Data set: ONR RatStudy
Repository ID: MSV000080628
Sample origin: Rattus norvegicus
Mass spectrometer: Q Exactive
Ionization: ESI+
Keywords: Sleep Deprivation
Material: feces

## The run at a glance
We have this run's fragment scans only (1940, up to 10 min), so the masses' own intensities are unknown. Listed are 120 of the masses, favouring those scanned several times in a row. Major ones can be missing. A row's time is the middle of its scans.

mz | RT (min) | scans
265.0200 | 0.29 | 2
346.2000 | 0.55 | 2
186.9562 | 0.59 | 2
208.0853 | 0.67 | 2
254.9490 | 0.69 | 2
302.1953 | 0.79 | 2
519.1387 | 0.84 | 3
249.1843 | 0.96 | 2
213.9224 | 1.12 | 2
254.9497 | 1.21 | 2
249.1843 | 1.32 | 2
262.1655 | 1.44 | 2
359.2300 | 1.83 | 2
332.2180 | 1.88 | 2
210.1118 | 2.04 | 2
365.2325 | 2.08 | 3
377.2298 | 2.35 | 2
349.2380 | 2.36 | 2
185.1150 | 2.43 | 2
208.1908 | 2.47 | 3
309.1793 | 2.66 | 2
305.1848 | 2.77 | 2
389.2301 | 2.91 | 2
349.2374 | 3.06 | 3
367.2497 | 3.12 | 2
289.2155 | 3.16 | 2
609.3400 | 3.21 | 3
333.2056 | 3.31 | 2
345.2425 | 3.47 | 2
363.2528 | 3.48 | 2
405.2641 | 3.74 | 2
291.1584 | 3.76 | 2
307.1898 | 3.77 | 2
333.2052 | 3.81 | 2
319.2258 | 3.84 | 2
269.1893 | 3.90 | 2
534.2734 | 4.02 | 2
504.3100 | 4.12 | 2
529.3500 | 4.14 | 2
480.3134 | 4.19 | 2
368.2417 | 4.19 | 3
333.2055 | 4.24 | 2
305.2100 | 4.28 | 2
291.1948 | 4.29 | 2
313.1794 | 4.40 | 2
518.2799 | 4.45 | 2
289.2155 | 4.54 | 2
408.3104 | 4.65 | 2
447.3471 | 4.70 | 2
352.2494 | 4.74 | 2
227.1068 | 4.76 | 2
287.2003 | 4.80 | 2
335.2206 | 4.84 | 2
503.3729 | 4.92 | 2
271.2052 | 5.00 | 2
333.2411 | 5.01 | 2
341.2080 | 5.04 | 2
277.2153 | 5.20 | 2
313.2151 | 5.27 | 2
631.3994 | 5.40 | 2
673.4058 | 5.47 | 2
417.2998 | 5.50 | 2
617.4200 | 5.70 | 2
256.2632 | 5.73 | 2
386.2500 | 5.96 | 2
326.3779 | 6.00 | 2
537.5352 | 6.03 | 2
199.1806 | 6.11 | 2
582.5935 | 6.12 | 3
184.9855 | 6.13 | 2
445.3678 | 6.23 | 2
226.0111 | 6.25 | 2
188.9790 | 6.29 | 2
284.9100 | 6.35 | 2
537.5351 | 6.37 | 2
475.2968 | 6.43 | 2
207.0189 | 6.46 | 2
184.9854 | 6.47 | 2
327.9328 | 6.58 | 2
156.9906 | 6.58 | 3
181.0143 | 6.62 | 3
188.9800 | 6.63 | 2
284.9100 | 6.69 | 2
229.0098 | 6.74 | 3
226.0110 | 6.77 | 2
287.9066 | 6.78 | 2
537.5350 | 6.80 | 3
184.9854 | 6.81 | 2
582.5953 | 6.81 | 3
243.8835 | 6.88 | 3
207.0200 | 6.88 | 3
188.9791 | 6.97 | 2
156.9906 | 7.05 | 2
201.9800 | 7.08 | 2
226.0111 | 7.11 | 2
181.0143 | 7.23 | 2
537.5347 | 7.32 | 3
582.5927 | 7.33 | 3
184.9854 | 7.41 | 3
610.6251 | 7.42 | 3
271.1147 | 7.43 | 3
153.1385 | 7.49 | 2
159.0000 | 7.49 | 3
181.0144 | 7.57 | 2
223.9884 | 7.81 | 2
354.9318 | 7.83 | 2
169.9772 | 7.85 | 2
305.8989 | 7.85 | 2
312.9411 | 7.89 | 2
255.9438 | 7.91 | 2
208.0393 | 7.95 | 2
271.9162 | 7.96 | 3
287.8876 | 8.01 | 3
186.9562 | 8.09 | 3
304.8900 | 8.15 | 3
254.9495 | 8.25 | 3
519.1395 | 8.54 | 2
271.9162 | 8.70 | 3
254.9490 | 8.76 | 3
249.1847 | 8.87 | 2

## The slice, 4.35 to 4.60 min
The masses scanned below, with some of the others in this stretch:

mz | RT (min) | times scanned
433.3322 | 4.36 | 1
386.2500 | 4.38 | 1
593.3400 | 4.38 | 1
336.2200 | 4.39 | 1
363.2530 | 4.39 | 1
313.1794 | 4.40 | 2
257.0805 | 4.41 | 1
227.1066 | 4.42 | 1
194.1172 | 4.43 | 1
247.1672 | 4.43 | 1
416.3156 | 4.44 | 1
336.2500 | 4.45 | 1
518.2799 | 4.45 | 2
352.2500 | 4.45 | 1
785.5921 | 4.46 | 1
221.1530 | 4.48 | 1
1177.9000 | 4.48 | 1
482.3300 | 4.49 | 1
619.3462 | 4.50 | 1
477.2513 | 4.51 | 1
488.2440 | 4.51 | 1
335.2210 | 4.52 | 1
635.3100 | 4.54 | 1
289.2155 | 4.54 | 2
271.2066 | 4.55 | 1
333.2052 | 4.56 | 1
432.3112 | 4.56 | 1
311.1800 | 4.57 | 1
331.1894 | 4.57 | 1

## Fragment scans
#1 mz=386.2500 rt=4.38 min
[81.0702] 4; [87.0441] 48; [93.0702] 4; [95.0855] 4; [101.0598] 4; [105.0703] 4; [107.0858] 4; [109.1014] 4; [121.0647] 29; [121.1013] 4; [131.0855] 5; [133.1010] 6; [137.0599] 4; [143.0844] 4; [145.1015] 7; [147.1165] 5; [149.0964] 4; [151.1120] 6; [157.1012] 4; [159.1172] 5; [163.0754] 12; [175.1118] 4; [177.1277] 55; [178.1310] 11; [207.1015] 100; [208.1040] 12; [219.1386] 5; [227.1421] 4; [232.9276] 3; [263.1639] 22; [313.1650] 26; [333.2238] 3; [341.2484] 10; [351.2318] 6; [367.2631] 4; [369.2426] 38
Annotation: Fragments with one fitting formula: 159.1172 C12H15+, 147.1165 C11H15+, 145.1015 C11H13+, 133.1010 C10H13+, 87.0441 C4H7O2+.

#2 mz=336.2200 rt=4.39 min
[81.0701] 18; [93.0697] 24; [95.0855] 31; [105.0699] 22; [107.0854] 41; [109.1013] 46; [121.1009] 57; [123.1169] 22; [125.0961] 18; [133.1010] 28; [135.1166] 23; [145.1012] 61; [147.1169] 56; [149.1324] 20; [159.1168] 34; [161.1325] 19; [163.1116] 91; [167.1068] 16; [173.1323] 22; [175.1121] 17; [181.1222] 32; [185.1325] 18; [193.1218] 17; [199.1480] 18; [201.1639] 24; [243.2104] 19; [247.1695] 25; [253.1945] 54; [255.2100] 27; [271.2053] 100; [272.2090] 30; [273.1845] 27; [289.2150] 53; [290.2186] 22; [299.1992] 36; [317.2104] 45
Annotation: Fragments with one fitting formula: 173.1323 C13H17+, 161.1325 C12H17+, 159.1168 C12H15+, 149.1324 C11H17+, 147.1169 C11H15+, 145.1012 C11H13+, 135.1166 C10H15+, 133.1010 C10H13+, 123.1169 C9H15+, 121.1009 C9H13+, 109.1013 C8H13+, 107.0854 C8H11+, 105.0699 C8H9+, 95.0855 C7H11+, 93.0697 C7H9+, 81.0701 C6H9+. Ranked ion formulas (unconfirmed): C19H31ClN3+, score 0.23.

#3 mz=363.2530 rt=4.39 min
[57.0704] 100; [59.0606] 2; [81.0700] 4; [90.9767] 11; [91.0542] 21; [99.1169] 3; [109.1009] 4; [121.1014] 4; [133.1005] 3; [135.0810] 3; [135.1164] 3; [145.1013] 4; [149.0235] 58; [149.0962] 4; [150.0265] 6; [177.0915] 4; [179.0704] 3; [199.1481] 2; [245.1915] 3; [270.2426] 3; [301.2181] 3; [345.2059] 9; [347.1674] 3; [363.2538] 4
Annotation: [M+H]+ of C22H34O4; a weak lead is Diheptyl phthalate, CCCCCCCOC(=O)c1ccccc1C(=O)OCCCCCCC or something close to it. Confidence 0.62. Likely class: Benzene and substituted derivatives.
Annotated peaks:
57.0704 C4H9+
91.0542 C7H7+
109.1009 C8H13+
149.0235 C8H5O3+
177.0915 C11H13O2+ loss of C11H22O2
363.2538 C22H35O4+ (precursor)

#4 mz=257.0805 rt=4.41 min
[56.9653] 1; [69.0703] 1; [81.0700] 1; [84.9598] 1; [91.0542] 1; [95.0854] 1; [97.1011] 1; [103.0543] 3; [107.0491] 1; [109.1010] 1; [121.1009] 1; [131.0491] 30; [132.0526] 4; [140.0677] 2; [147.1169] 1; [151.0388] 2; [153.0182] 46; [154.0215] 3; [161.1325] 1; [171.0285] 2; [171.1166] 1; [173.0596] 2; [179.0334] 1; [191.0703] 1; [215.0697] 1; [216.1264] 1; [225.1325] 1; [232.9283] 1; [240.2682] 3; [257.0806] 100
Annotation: Neutral formula C15H12O4 ([M+H]+); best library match Pinocembrin, SMILES c12c(O)cc(O)cc1OC(c1ccccc1)CC2=O. (Flavonoids).
Annotated peaks:
103.0543 C8H7+ loss of C7H6O4
107.0491 C7H7O+ loss of C8H6O3
131.0491 C9H7O+ loss of C6H6O3
151.0388 C8H7O3+ loss of C7H6O
153.0182 C7H5O4+ loss of C8H8
173.0596 C11H9O2+ loss of C4H4O2
179.0334 C9H7O4+ loss of C6H6
191.0703 C11H11O3+ loss of C4H2O
215.0697 C13H11O3+ loss of C2H2O
257.0806 C15H13O4+ (precursor)

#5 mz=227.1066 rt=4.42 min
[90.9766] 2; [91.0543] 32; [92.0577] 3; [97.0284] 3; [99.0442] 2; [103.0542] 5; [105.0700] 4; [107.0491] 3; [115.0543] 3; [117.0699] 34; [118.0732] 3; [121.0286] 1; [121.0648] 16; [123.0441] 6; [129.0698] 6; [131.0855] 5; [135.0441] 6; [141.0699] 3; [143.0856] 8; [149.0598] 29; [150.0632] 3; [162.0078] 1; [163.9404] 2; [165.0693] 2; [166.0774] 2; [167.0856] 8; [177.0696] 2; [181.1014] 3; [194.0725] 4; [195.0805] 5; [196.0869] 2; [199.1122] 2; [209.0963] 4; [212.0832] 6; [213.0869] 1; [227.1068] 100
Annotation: [M+H]+ of C15H14O2; best candidate, uncertain: Pinosylvin methyl ether, COc1cc(O)cc(C=Cc2ccccc2)c1. Confidence 0.65. Likely class: Stilbenes.
Annotated peaks:
91.0543 C7H7+ loss of C8H8O2
97.0284 C5H5O2+ loss of C10H10
99.0442 C5H7O2+ loss of C10H8
103.0542 C8H7+ loss of C7H8O2
105.0700 C8H9+ loss of C7H6O2
107.0491 C7H7O+ loss of C8H8O
115.0543 C9H7+ loss of C6H8O2
117.0699 C9H9+ loss of C6H6O2
121.0648 C8H9O+ loss of C7H6O
123.0441 C7H7O2+ loss of C8H8
129.0698 C10H9+ loss of C5H6O2
131.0855 C10H11+ loss of C5H4O2
135.0441 C8H7O2+ loss of C7H8
141.0699 C11H9+ loss of C4H6O2
143.0856 C11H11+ loss of C4H4O2
149.0598 C9H9O2+ loss of C6H6
165.0693 C13H9+ loss of C2H6O2
167.0856 C13H11+ loss of C2H4O2
177.0696 C14H9+
181.1014 C14H13+ loss of CH2O2
194.0725 C14H10O+•
195.0805 C14H11O+ loss of CH4O
199.1122 C14H15O+ loss of CO
209.0963 C15H13O+ loss of H2O
212.0832 C14H12O2+•
227.1068 C15H15O2+ (precursor)
Possible structures for C15H14O2 [M+H]+ (probability):
Pinosylvin methyl ether, COc1cc(O)cc(C=Cc2ccccc2)c1 (65%)
C=C1C(OC)=CC(=O)C1C=Cc1ccccc1 (4%)
5-methoxy-2-[(E)-2-phenylethenyl]phenol, COc1ccc(C=Cc2ccccc2)c(O)c1 (3%)
none of these (28%)

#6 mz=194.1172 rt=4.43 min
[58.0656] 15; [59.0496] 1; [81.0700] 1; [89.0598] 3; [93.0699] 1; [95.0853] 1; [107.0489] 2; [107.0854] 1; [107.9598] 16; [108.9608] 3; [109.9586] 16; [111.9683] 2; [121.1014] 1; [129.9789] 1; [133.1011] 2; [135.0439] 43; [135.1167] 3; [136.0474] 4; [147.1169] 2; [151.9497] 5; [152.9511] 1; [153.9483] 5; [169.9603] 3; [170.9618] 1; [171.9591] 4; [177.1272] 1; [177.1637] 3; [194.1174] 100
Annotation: C11H16NO2+; most likely C11H15NO2 as [M+H]+. No structure assigned. Confidence 0.90. Likely class: Benzene and substituted derivatives.
Annotated peaks:
58.0656 C3H8N+ loss of C8H8O2
107.0489 C7H7O+ loss of C4H9NO
133.1011 C10H13+ loss of CH3NO2
135.0439 C8H7O2+ loss of C3H9N
135.1167 C10H15+ loss of CHNO2
194.1174 C11H16NO2+ (precursor)

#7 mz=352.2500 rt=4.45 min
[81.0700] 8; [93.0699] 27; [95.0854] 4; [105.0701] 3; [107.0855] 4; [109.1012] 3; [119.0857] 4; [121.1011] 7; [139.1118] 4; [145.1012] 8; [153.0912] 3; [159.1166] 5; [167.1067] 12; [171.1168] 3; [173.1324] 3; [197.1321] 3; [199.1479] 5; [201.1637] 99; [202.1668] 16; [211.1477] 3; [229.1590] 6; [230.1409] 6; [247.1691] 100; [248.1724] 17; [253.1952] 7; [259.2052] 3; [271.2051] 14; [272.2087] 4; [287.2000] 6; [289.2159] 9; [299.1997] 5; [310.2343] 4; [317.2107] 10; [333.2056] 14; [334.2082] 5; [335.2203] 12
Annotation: Tentative composition C20H34NO4+. This scan alone may not settle the call. Confidence 0.66.
Annotated peaks:
81.0700 C6H9+
93.0699 C7H9+
107.0855 C8H11+
121.1011 C9H13+
145.1012 C11H13+
159.1166 C12H15+ loss of C8H19NO4
167.1067 C10H15O2+ loss of C10H19NO2
201.1637 C15H21+ loss of C5H13NO4
247.1691 C16H23O2+ loss of C4H11NO2
253.1952 C19H25+
271.2051 C19H27O+
287.2000 C19H27O2+
289.2159 C19H29O2+ loss of CH5NO2
299.1997 C20H27O2+ loss of 2 H2O + NH3
317.2107 C20H29O3+ loss of H2O + NH3
335.2203 C20H31O4+ loss of NH3

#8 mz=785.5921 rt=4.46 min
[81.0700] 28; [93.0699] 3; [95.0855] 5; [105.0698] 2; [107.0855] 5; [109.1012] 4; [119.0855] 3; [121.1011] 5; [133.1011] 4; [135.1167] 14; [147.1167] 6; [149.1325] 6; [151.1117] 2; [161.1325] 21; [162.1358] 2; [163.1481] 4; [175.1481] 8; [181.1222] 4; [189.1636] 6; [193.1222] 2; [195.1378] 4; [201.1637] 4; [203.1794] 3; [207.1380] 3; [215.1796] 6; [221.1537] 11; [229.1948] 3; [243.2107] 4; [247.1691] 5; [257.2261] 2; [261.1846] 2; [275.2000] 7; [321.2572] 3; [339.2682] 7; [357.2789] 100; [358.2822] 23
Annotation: Ion formula C48H81O8+; adduct and structure open. Confidence 1.00. Likely class: Steroids and steroid derivatives.
Annotated peaks:
81.0700 C6H9+
95.0855 C7H11+
107.0855 C8H11+
109.1012 C8H13+
121.1011 C9H13+
135.1167 C10H15+
147.1167 C11H15+
149.1325 C11H17+
161.1325 C12H17+
175.1481 C13H19+
181.1222 C11H17O2+
189.1636 C14H21+
195.1378 C12H19O2+
215.1796 C16H23+
221.1537 C14H21O2+
247.1691 C16H23O2+
275.2000 C18H27O2+
339.2682 C24H35O+
357.2789 C24H37O2+

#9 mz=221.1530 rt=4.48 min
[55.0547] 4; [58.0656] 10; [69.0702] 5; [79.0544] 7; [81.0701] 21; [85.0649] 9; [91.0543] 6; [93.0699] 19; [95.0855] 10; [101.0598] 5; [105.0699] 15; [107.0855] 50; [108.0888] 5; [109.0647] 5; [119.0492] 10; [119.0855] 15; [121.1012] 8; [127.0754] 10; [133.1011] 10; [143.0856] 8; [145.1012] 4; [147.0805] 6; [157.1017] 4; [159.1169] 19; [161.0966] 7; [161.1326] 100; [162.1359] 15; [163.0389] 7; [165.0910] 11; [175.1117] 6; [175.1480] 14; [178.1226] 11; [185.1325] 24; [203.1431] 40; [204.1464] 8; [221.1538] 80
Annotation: Ion formula C14H21O2+; adduct and structure open. Confidence 1.00.
Annotated peaks:
69.0702 C5H9+ loss of C9H12O2
79.0544 C6H7+ loss of C8H14O2
81.0701 C6H9+ loss of C8H12O2
85.0649 C5H9O+ loss of C9H12O
91.0543 C7H7+ loss of C7H14O2
93.0699 C7H9+ loss of C7H12O2
95.0855 C7H11+ loss of C7H10O2
101.0598 C5H9O2+ loss of C9H12
105.0699 C8H9+ loss of C6H12O2
107.0855 C8H11+ loss of C6H10O2
109.0647 C7H9O+ loss of C7H12O
119.0492 C8H7O+ loss of C6H14O
119.0855 C9H11+ loss of C5H10O2
121.1012 C9H13+ loss of C5H8O2
127.0754 C7H11O2+ loss of C7H10
133.1011 C10H13+ loss of C4H8O2
143.0856 C11H11+
145.1012 C11H13+ loss of C3H8O2
147.0805 C10H11O+ loss of C4H10O
159.1169 C12H15+ loss of C2H6O2
161.0966 C11H13O+ loss of C3H8O
161.1326 C12H17+ loss of C2H4O2
165.0910 C10H13O2+ loss of C4H8
175.1117 C12H15O+ loss of C2H6O
175.1480 C13H19+ loss of CH2O2
185.1325 C14H17+ loss of 2 H2O
203.1431 C14H19O+ loss of H2O
221.1538 C14H21O2+ (precursor)

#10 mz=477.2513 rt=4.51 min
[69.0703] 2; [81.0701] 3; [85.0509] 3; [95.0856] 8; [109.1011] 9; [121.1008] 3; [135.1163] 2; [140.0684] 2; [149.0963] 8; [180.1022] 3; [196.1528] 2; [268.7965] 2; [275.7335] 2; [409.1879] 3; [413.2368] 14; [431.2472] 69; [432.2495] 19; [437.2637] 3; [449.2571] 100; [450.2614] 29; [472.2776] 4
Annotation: Mass differences fit CO to 449.2571, CH2O2 to 431.2472, CH2O2 + H2O to 413.2368. Fragments with one fitting formula: 109.1011 C8H13+, 95.0856 C7H11+. Ranked ion formulas (unconfirmed): C27H33N4O4+, score 0.08.

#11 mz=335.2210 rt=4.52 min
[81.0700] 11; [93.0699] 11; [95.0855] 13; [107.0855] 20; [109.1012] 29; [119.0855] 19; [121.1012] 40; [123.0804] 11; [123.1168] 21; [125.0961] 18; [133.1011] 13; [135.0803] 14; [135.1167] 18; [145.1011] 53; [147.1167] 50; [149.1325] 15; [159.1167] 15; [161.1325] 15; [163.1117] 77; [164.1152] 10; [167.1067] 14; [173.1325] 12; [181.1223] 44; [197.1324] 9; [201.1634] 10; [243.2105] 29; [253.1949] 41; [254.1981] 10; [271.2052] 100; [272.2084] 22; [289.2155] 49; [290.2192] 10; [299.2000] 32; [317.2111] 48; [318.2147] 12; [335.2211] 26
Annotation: C20H31O4+; most likely C20H30O4 as [M+H]+. No structure assigned. Confidence 0.96.
Annotated peaks:
81.0700 C6H9+
93.0699 C7H9+
95.0855 C7H11+
107.0855 C8H11+
109.1012 C8H13+
119.0855 C9H11+
121.1012 C9H13+
123.0804 C8H11O+
123.1168 C9H15+
125.0961 C8H13O+
133.1011 C10H13+
135.0803 C9H11O+
135.1167 C10H15+
145.1011 C11H13+ loss of C9H18O4
147.1167 C11H15+ loss of C9H16O4
149.1325 C11H17+ loss of C9H14O4
159.1167 C12H15+ loss of C8H16O4
161.1325 C12H17+ loss of C8H14O4
163.1117 C11H15O+ loss of C9H16O3
167.1067 C10H15O2+ loss of C10H16O2
173.1325 C13H17+ loss of C7H14O4
181.1223 C11H17O2+ loss of C9H14O2
201.1634 C15H21+ loss of C5H10O4
243.2105 C18H27+ loss of C2H4O4
253.1949 C19H25+
271.2052 C19H27O+ loss of CH2O2 + H2O
289.2155 C19H29O2+ loss of CH2O2
299.2000 C20H27O2+ loss of 2 H2O
317.2111 C20H29O3+ loss of H2O
335.2211 C20H31O4+ (precursor)
Possible structures for C20H30O4 [M+H]+ (probability):
C=CC1(C)CC(O)C2(CCC3C(C)(C(=O)O)CCCC3(C)C2=O)C1 (14%)
CC1(C(=O)O)CCCC2(C)C3CCC4CC3(CCC12)CC4C(=O)O (6%)
CC(C)C1=CC23CCC4C(C)(C(=O)O)CCCC4(C)C2CC1OO3 (5%)
CC1C(=O)C23CCC4C(C)(C(=O)O)CCCC4(C)C2(O)CCC1C3 (4%)
Agathic acid, C=C1CCC2C(C)(C(=O)O)CCCC2(C)C1CCC(C)=CC(=O)O (3%)
none of these (68%)

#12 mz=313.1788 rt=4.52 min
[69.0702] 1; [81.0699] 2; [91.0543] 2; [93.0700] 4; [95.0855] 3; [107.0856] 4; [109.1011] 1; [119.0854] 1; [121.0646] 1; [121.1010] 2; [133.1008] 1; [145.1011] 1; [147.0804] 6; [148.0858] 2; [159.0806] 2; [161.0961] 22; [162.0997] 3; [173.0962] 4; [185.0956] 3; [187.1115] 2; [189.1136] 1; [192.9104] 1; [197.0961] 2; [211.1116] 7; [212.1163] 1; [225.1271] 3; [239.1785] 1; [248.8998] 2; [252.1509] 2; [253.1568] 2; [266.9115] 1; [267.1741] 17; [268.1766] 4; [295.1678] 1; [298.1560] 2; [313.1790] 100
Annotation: Ion formula C20H25O3+; adduct and structure open. Confidence 1.00.
Annotated peaks:
81.0699 C6H9+
91.0543 C7H7+
93.0700 C7H9+
95.0855 C7H11+
107.0856 C8H11+
119.0854 C9H11+ loss of C11H14O3
121.1010 C9H13+ loss of C11H12O3
147.0804 C10H11O+ loss of C10H14O2
159.0806 C11H11O+ loss of C9H14O2
161.0961 C11H13O+ loss of C9H12O2
173.0962 C12H13O+ loss of C8H12O2
185.0956 C13H13O+ loss of C7H12O2
187.1115 C13H15O+ loss of C7H10O2
197.0961 C14H13O+ loss of C6H12O2
211.1116 C15H15O+ loss of C5H10O2
225.1271 C16H17O+ loss of C4H8O2
267.1741 C19H23O+ loss of CH2O2
313.1790 C20H25O3+ (precursor)

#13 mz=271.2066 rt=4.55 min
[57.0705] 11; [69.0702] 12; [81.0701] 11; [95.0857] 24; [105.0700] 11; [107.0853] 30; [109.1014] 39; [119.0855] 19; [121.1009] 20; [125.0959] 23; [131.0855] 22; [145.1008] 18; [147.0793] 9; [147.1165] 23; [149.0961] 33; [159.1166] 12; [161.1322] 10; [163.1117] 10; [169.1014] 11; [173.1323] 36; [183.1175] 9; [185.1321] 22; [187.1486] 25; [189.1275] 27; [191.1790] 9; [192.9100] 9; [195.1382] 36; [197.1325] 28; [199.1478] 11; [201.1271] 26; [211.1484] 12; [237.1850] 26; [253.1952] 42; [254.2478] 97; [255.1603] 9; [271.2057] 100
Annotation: Tentative composition C19H27O+. Confidence 0.84.
Annotated peaks:
57.0705 C4H9+
69.0702 C5H9+
81.0701 C6H9+ loss of C13H18O
95.0857 C7H11+ loss of C12H16O
105.0700 C8H9+ loss of C11H18O
107.0853 C8H11+ loss of C11H16O
109.1014 C8H13+ loss of C11H14O
119.0855 C9H11+ loss of C10H16O
121.1009 C9H13+ loss of C10H14O
125.0959 C8H13O+ loss of C11H14
131.0855 C10H11+ loss of C9H16O
145.1008 C11H13+ loss of C8H14O
147.0793 C10H11O+ loss of C9H16
147.1165 C11H15+ loss of C8H12O
149.0961 C10H13O+ loss of C9H14
159.1166 C12H15+ loss of C7H12O
161.1322 C12H17+ loss of C7H10O
163.1117 C11H15O+ loss of C8H12
169.1014 C13H13+ loss of C6H14O
173.1323 C13H17+ loss of C6H10O
183.1175 C14H15+ loss of C5H12O
185.1321 C14H17+ loss of C5H10O
187.1486 C14H19+ loss of C5H8O
189.1275 C13H17O+ loss of C6H10
191.1790 C14H23+ loss of C5H4O
197.1325 C15H17+ loss of C4H10O
199.1478 C15H19+ loss of C4H8O
201.1271 C14H17O+ loss of C5H10
211.1484 C16H19+ loss of C3H8O
253.1952 C19H25+ loss of H2O
271.2057 C19H27O+ (precursor)

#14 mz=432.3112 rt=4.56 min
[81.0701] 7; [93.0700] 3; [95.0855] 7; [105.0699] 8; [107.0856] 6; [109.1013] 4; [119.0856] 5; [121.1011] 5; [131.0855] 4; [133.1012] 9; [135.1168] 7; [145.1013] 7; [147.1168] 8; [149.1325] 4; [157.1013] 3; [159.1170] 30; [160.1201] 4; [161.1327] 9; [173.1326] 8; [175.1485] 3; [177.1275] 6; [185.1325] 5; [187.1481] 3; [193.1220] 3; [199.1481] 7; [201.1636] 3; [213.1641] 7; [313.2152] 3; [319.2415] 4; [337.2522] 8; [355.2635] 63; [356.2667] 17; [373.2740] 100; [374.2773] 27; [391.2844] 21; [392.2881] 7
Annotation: Ion formula C26H42NO4+; adduct and structure open. This ion alone may not settle the call. Confidence 0.94.
Annotated peaks:
81.0701 C6H9+
95.0855 C7H11+
105.0699 C8H9+
107.0856 C8H11+
109.1013 C8H13+
119.0856 C9H11+
121.1011 C9H13+
131.0855 C10H11+
133.1012 C10H13+
135.1168 C10H15+
145.1013 C11H13+
147.1168 C11H15+
149.1325 C11H17+
159.1170 C12H15+
161.1327 C12H17+
173.1326 C13H17+
177.1275 C12H17O+
185.1325 C14H17+
199.1481 C15H19+
213.1641 C16H21+
337.2522 C24H33O+
355.2635 C24H35O2+ loss of C2H7NO2
373.2740 C24H37O3+ loss of C2H5NO
391.2844 C24H39O4+ loss of C2H3N

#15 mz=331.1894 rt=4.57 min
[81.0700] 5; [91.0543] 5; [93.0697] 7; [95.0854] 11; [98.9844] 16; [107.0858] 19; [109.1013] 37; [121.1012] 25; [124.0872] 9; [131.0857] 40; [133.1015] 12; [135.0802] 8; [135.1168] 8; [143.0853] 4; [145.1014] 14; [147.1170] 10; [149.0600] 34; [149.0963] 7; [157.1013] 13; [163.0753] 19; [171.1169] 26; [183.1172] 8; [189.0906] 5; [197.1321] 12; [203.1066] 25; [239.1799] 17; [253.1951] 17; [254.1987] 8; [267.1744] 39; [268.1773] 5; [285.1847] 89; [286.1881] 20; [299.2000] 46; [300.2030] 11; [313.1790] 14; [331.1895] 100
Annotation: C20H27O4+; most likely C20H26O4 as [M+H]+. No structure assigned. Confidence 0.82.
Annotated peaks:
81.0700 C6H9+
91.0543 C7H7+
93.0697 C7H9+
95.0854 C7H11+
107.0858 C8H11+
109.1013 C8H13+
121.1012 C9H13+
131.0857 C10H11+
133.1015 C10H13+ loss of C10H14O4
135.0802 C9H11O+ loss of C11H16O3
135.1168 C10H15+ loss of C10H12O4
143.0853 C11H11+ loss of C9H16O4
145.1014 C11H13+ loss of C9H14O4
147.1170 C11H15+ loss of C9H12O4
149.0600 C9H9O2+ loss of C11H18O2
149.0963 C10H13O+ loss of C10H14O3
157.1013 C12H13+ loss of C8H14O4
163.0753 C10H11O2+ loss of C10H16O2
171.1169 C13H15+ loss of C7H12O4
183.1172 C14H15+ loss of C6H12O4
189.0906 C12H13O2+ loss of C8H14O2
197.1321 C15H17+ loss of C5H10O4
203.1066 C13H15O2+ loss of C7H12O2
239.1799 C18H23+ loss of C2H4O4
253.1951 C19H25+ loss of CH2O4
267.1744 C19H23O+ loss of CH2O2 + H2O
285.1847 C19H25O2+ loss of CH2O2
313.1790 C20H25O3+ loss of H2O
331.1895 C20H27O4+ (precursor)

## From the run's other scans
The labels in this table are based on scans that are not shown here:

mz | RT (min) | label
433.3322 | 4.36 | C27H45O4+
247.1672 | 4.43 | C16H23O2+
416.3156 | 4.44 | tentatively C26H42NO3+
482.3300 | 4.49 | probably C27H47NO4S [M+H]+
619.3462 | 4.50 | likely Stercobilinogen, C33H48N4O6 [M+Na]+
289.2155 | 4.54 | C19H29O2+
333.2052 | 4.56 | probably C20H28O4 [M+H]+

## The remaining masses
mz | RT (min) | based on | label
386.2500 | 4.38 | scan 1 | no label
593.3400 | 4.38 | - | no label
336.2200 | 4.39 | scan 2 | no label
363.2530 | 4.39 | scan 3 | tentatively Diheptyl phthalate or an isomer, C22H34O4 [M+H]+, usually a lab contaminant
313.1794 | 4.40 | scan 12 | C20H25O3+
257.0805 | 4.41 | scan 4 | putatively Pinocembrin, C15H12O4 [M+H]+
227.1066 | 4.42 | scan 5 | tentatively Pinosylvin methyl ether, C15H14O2 [M+H]+
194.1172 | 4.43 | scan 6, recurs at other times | probably C11H15NO2 [M+H]+ (perhaps background, or a peak's tail)
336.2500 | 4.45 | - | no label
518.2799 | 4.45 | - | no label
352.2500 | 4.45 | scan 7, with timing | probably [M+NH4]+ of the molecule that gives 335.2210 (C20H30O4)
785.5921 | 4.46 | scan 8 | C48H81O8+
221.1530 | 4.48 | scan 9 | C14H21O2+
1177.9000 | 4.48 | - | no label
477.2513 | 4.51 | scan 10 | no label
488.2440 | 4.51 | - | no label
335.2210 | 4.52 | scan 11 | probably C20H30O4 [M+H]+
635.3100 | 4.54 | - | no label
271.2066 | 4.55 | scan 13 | tentatively C19H27O+
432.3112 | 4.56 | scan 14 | probably C26H42NO4+
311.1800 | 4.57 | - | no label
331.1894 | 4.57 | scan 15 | probably C20H26O4 [M+H]+

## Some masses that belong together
- At 4.52 min, 2 masses probably come from one molecule, C20H30O4: 335.2210 [M+H]+ and 352.2500 [M+NH4]+.